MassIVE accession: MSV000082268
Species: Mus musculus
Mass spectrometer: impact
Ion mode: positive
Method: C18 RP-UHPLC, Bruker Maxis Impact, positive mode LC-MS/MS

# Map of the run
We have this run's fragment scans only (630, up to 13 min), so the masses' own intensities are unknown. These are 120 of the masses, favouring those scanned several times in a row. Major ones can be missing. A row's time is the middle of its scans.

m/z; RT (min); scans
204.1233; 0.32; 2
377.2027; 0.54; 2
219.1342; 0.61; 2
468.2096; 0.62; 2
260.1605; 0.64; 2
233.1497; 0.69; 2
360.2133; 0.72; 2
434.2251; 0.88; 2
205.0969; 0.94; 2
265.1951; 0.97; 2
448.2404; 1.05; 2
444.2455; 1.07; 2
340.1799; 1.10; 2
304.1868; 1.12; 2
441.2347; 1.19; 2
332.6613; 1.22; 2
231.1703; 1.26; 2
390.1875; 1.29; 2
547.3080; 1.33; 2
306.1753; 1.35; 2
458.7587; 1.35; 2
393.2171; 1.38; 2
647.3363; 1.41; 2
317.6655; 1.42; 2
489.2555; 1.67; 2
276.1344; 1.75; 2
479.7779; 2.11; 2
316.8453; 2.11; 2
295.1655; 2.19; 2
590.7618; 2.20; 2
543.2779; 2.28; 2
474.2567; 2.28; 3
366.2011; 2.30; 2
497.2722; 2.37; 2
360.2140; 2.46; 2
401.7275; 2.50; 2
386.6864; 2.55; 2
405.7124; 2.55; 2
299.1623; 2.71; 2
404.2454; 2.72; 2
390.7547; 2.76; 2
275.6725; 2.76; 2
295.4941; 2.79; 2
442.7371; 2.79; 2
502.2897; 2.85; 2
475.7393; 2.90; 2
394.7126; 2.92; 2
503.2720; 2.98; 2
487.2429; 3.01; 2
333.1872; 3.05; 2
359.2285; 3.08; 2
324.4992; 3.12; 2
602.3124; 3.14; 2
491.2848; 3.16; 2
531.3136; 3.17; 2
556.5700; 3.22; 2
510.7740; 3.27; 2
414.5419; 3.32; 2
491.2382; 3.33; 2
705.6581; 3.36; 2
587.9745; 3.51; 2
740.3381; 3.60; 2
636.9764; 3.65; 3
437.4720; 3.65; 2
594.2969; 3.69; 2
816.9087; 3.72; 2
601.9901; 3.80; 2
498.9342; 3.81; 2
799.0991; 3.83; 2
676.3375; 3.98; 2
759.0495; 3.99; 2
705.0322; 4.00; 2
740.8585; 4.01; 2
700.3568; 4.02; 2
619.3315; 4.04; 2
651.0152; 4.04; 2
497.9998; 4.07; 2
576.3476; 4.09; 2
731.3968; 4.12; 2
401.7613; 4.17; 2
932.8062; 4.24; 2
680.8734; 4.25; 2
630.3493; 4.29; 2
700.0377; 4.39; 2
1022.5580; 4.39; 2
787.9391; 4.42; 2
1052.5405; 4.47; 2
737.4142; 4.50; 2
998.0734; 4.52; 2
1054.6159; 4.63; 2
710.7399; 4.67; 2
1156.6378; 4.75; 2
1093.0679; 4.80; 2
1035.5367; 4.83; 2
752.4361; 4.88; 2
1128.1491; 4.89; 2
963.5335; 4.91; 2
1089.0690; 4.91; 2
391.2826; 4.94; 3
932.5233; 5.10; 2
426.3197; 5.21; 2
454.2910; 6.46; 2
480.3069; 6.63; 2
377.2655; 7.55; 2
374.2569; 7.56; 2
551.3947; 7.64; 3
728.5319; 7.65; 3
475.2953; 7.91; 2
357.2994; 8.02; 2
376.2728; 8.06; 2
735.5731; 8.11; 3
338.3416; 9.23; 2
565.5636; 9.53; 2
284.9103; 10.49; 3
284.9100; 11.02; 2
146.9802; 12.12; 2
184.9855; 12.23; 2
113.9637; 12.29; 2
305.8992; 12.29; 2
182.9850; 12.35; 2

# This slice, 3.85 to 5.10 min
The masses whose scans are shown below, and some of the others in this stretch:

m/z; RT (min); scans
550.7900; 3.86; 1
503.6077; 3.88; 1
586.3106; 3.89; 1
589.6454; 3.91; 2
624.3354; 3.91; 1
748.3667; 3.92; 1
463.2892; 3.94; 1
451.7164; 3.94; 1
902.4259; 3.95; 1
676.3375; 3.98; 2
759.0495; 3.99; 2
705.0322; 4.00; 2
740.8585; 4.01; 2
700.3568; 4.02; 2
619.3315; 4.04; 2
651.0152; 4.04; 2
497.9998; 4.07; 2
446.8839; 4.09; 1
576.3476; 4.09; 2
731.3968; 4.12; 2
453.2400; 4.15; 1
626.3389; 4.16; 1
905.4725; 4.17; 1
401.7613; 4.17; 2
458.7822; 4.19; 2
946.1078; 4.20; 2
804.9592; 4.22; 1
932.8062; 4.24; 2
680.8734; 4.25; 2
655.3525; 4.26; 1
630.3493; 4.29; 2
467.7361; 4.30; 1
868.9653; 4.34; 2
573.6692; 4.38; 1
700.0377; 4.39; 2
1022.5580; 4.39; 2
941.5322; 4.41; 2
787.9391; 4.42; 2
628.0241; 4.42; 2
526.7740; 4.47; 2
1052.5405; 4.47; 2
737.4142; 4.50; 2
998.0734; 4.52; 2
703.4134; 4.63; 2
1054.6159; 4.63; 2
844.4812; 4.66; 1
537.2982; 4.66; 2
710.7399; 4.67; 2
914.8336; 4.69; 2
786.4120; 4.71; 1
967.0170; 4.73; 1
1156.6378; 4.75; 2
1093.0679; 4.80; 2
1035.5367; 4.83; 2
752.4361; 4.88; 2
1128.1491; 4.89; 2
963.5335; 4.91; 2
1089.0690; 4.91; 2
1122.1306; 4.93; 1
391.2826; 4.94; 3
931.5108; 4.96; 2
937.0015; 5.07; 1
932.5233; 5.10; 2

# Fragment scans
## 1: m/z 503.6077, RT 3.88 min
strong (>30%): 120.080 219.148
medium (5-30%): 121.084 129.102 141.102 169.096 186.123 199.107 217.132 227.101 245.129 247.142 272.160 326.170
Unknown.

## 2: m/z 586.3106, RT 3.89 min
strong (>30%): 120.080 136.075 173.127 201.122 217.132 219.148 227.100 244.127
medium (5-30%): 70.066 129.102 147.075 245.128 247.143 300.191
Fragments with one fitting formula: 70.066 C4H8N+. Commonly read as 70.066 (proline immonium), though other structures fit.

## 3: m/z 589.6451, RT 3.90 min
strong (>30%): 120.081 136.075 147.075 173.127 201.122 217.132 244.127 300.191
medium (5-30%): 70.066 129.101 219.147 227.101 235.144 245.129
Fragments with one fitting formula: 147.075 C5H11N2O3+, 70.066 C4H8N+. Commonly read as 70.066 (proline immonium), though other structures fit.

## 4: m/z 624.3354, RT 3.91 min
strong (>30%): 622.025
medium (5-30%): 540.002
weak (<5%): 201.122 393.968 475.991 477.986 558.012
Tentative composition C32H50NO11+. This spectrum alone may not be enough to confirm it. Some main peaks are unassigned, so the spectrum may be mixed.

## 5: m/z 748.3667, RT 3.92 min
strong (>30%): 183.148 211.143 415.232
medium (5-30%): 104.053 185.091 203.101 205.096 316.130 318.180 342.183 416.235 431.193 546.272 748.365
Tentatively CSCCC(NC(=O)C(NC(=O)C(N)C(C)O)C(C)O)C(=O)N1CCCC1C(=O)NC(CC(C)C)C(=O)NC(Cc1c[nH]c2ccccc12)C(=O)O or a related isomer (C35H53N7O9S, [M+H]+).
Peak formulas, by exact mass:
748.365: C35H54N7O9S+ precursor
211.143: C11H19N2O2+
205.096: C11H13N2O2+
185.091: C8H13N2O3+
183.148: C10H19N2O+
104.053: C4H10NS+

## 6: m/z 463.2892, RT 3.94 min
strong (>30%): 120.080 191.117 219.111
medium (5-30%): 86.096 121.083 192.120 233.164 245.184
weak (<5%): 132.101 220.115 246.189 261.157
C24H39N4O5+; most likely C24H38N4O5 as [M+H]+. No structure assigned. A better scan would help confirm this.
Peak formulas, by exact mass:
245.184: C12H25N2O3+
233.164: C14H21N2O+
219.111: C12H15N2O2+
191.117: C11H15N2O+
86.096: C5H12N+
Candidates for C24H38N4O5 [M+H]+, with the chance of each:
CC(C)CC(NC(=O)C(CC(C)C)NC(=O)C(Cc1ccccc1)NC(=O)C(C)N)C(=O)O (in silico) (8%)
CCC(C)C(NC(=O)C(CC(C)C)NC(=O)C(Cc1ccccc1)NC(=O)C(C)N)C(=O)O (in silico) (3%)
none of these (89%)

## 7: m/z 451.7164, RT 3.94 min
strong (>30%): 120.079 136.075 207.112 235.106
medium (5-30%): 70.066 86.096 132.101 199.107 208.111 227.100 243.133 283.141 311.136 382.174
Fragments with one fitting formula: 86.096 C5H12N+, 70.066 C4H8N+.

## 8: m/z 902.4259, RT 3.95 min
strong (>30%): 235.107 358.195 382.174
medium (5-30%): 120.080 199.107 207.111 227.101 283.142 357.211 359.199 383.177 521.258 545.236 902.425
Tentatively CC(C)CC(NC(=O)C(CCC(=O)O)NC(=O)C1CCCN1C(=O)C(Cc1ccc(O)cc1)NC(=O)C(Cc1ccccc1)NC(=O)C(Cc1ccc(O)cc1)NC(=O)C(C)N)C(=O)O or a related isomer (C46H59N7O12, [M+H]+). Likely class: Polypeptides. A better scan would help confirm this.
Peak formulas, by exact mass:
902.425: C46H60N7O12+ precursor
235.107: C12H15N2O3+
207.111: C11H15N2O2+
199.107: C9H15N2O3+
Candidates for C46H59N7O12 [M+H]+, with the chance of each:
CC(C)CC(NC(=O)C(CCC(=O)O)NC(=O)C1CCCN1C(=O)C(Cc1ccc(O)cc1)NC(=O)C(Cc1ccccc1)NC(=O)C(Cc1ccc(O)cc1)NC(=O)C(C)N)C(=O)O (32%)
none of these (68%)

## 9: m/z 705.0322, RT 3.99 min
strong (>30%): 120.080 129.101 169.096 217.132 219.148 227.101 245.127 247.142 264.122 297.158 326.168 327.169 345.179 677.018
Not annotated.

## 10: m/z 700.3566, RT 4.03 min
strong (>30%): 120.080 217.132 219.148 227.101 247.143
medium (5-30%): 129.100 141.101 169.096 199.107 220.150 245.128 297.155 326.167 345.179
No confident match or formula.

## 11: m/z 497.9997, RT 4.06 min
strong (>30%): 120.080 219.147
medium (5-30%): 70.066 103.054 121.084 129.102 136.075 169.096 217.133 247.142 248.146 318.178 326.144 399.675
Fragments with one fitting formula: 103.054 C8H7+, 70.066 C4H8N+.

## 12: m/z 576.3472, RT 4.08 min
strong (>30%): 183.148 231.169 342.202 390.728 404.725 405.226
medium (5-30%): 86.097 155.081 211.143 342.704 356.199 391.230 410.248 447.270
Fragments with one fitting formula: 86.097 C5H12N+. Commonly read as 86.097 (leucine or isoleucine immonium), though other structures fit.

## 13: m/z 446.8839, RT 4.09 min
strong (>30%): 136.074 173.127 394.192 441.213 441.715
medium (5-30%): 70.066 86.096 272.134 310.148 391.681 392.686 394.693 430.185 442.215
Fragments with one fitting formula: 86.096 C5H12N+, 70.066 C4H8N+. Commonly read as 86.096 (leucine or isoleucine immonium), though other structures fit.

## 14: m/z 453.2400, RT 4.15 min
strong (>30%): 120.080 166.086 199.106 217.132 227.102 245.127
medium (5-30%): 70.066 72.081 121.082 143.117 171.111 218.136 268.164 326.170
Fragments with one fitting formula: 72.081 C4H10N+, 70.066 C4H8N+. Commonly read as 70.066 (proline immonium), though other structures fit. Ranked ion formulas (unconfirmed): C23H37N2O5S+ 0.09.

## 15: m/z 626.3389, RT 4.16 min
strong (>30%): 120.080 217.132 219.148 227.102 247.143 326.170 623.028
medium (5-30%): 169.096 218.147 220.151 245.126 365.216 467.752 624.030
Not annotated.

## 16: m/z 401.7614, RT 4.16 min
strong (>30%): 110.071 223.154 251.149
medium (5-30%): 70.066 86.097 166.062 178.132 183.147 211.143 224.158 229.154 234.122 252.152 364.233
Fragments with one fitting formula: 86.097 C5H12N+, 70.066 C4H8N+.

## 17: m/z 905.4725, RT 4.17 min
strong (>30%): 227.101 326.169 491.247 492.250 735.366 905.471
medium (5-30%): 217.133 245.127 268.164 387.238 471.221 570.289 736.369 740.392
Tentatively CC(NC(=O)C(N)C(C)C)C(=O)N1CCCC1C(=O)NC(Cc1ccccc1)C(=O)N1CCCC1C(=O)NC(CCC(=O)O)C(=O)NC(C(=O)NC(Cc1ccccc1)C(=O)O)C(C)C or a related isomer (C46H64N8O11, [M+H]+). A better scan would help confirm this.
Peak formulas, by exact mass:
905.471: C46H65N8O11+ precursor
217.133: C13H17N2O+
Candidates for C46H64N8O11 [M+H]+, with the chance of each:
CC(NC(=O)C(N)C(C)C)C(=O)N1CCCC1C(=O)NC(Cc1ccccc1)C(=O)N1CCCC1C(=O)NC(CCC(=O)O)C(=O)NC(C(=O)NC(Cc1ccccc1)C(=O)O)C(C)C (25%)
CC(C)CC(NC(=O)CN)C(=O)N1CCCC1C(=O)NC(Cc1ccccc1)C(=O)N1CCCC1C(=O)NC(CCC(=O)O)C(=O)NC(C(=O)NC(Cc1ccccc1)C(=O)O)C(C)C (in silico) (3%)
none of these (72%)

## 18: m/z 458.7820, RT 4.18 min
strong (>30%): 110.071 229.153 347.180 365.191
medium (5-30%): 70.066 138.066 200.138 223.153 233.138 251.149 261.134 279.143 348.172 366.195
Fragments with one fitting formula: 70.066 C4H8N+. Commonly read as 70.066 (proline immonium), though other structures fit.

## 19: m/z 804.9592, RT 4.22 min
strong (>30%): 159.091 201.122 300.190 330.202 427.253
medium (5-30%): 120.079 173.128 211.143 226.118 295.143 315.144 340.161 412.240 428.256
Unknown.

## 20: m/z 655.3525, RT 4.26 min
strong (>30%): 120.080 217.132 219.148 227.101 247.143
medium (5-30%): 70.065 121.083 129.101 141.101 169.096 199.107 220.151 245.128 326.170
Fragments with one fitting formula: 70.065 C4H8N+.

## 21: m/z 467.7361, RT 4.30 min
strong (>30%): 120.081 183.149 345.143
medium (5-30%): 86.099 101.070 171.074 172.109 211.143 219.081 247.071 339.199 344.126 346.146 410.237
Fragments with one fitting formula: 101.070 C4H9N2O+.

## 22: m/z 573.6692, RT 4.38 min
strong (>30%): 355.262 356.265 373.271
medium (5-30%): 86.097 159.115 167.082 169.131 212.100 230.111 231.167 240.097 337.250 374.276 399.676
Fragments with one fitting formula: 86.097 C5H12N+.

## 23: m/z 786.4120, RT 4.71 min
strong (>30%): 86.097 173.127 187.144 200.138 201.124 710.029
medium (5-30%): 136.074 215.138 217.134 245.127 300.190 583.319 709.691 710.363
Fragments with one fitting formula: 86.097 C5H12N+. Commonly read as 86.097 (leucine or isoleucine immonium), though other structures fit.

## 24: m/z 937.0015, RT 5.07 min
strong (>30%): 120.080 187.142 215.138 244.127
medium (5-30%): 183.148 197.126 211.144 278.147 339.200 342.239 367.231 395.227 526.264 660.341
No confident match or formula.

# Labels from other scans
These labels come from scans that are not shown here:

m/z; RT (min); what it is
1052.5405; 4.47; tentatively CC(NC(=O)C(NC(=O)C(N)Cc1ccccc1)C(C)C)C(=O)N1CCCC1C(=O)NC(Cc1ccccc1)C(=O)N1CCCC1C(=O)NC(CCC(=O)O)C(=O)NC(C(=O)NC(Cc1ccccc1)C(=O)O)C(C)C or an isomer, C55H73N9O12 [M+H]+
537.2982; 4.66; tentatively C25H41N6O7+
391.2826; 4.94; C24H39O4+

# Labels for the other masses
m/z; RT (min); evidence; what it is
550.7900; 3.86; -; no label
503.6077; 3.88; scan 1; no label
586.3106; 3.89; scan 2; no label
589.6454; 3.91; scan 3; no label
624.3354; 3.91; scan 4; tentatively C32H50NO11+ (the spectrum may be mixed)
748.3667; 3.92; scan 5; tentatively CSCCC(NC(=O)C(NC(=O)C(N)C(C)O)C(C)O)C(=O)N1CCCC1C(=O)NC(CC(C)C)C(=O)NC(Cc1c[nH]c2ccccc12)C(=O)O or an isomer, C35H53N7O9S [M+H]+
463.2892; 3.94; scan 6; probably C24H38N4O5 [M+H]+
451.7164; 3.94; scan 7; no label
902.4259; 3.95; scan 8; tentatively CC(C)CC(NC(=O)C(CCC(=O)O)NC(=O)C1CCCN1C(=O)C(Cc1ccc(O)cc1)NC(=O)C(Cc1ccccc1)NC(=O)C(Cc1ccc(O)cc1)NC(=O)C(C)N)C(=O)O or an isomer, C46H59N7O12 [M+H]+
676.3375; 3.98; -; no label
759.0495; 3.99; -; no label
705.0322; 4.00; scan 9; no label
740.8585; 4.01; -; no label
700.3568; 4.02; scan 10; no label
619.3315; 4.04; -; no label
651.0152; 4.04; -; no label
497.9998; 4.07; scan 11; no label
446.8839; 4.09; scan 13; no label
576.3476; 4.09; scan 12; no label
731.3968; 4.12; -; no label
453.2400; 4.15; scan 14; no label
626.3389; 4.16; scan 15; no label
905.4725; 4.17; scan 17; tentatively CC(NC(=O)C(N)C(C)C)C(=O)N1CCCC1C(=O)NC(Cc1ccccc1)C(=O)N1CCCC1C(=O)NC(CCC(=O)O)C(=O)NC(C(=O)NC(Cc1ccccc1)C(=O)O)C(C)C or an isomer, C46H64N8O11 [M+H]+
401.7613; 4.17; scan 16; no label
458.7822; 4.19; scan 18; no label
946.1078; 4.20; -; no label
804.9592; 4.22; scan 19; no label
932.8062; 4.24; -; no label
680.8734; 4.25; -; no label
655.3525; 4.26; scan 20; no label
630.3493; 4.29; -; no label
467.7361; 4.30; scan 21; no label
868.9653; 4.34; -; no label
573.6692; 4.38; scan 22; no label
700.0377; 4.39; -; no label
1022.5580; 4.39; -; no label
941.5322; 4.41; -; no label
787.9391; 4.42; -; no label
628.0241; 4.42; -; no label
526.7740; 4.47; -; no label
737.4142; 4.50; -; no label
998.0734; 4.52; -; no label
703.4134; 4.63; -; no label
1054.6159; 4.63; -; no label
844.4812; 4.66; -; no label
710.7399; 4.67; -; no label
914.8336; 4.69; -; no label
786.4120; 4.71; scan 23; no label
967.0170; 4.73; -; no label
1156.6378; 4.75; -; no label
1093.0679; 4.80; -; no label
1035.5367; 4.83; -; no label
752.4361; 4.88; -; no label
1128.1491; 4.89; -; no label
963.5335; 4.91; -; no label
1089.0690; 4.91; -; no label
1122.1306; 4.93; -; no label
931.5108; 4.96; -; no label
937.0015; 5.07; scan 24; no label
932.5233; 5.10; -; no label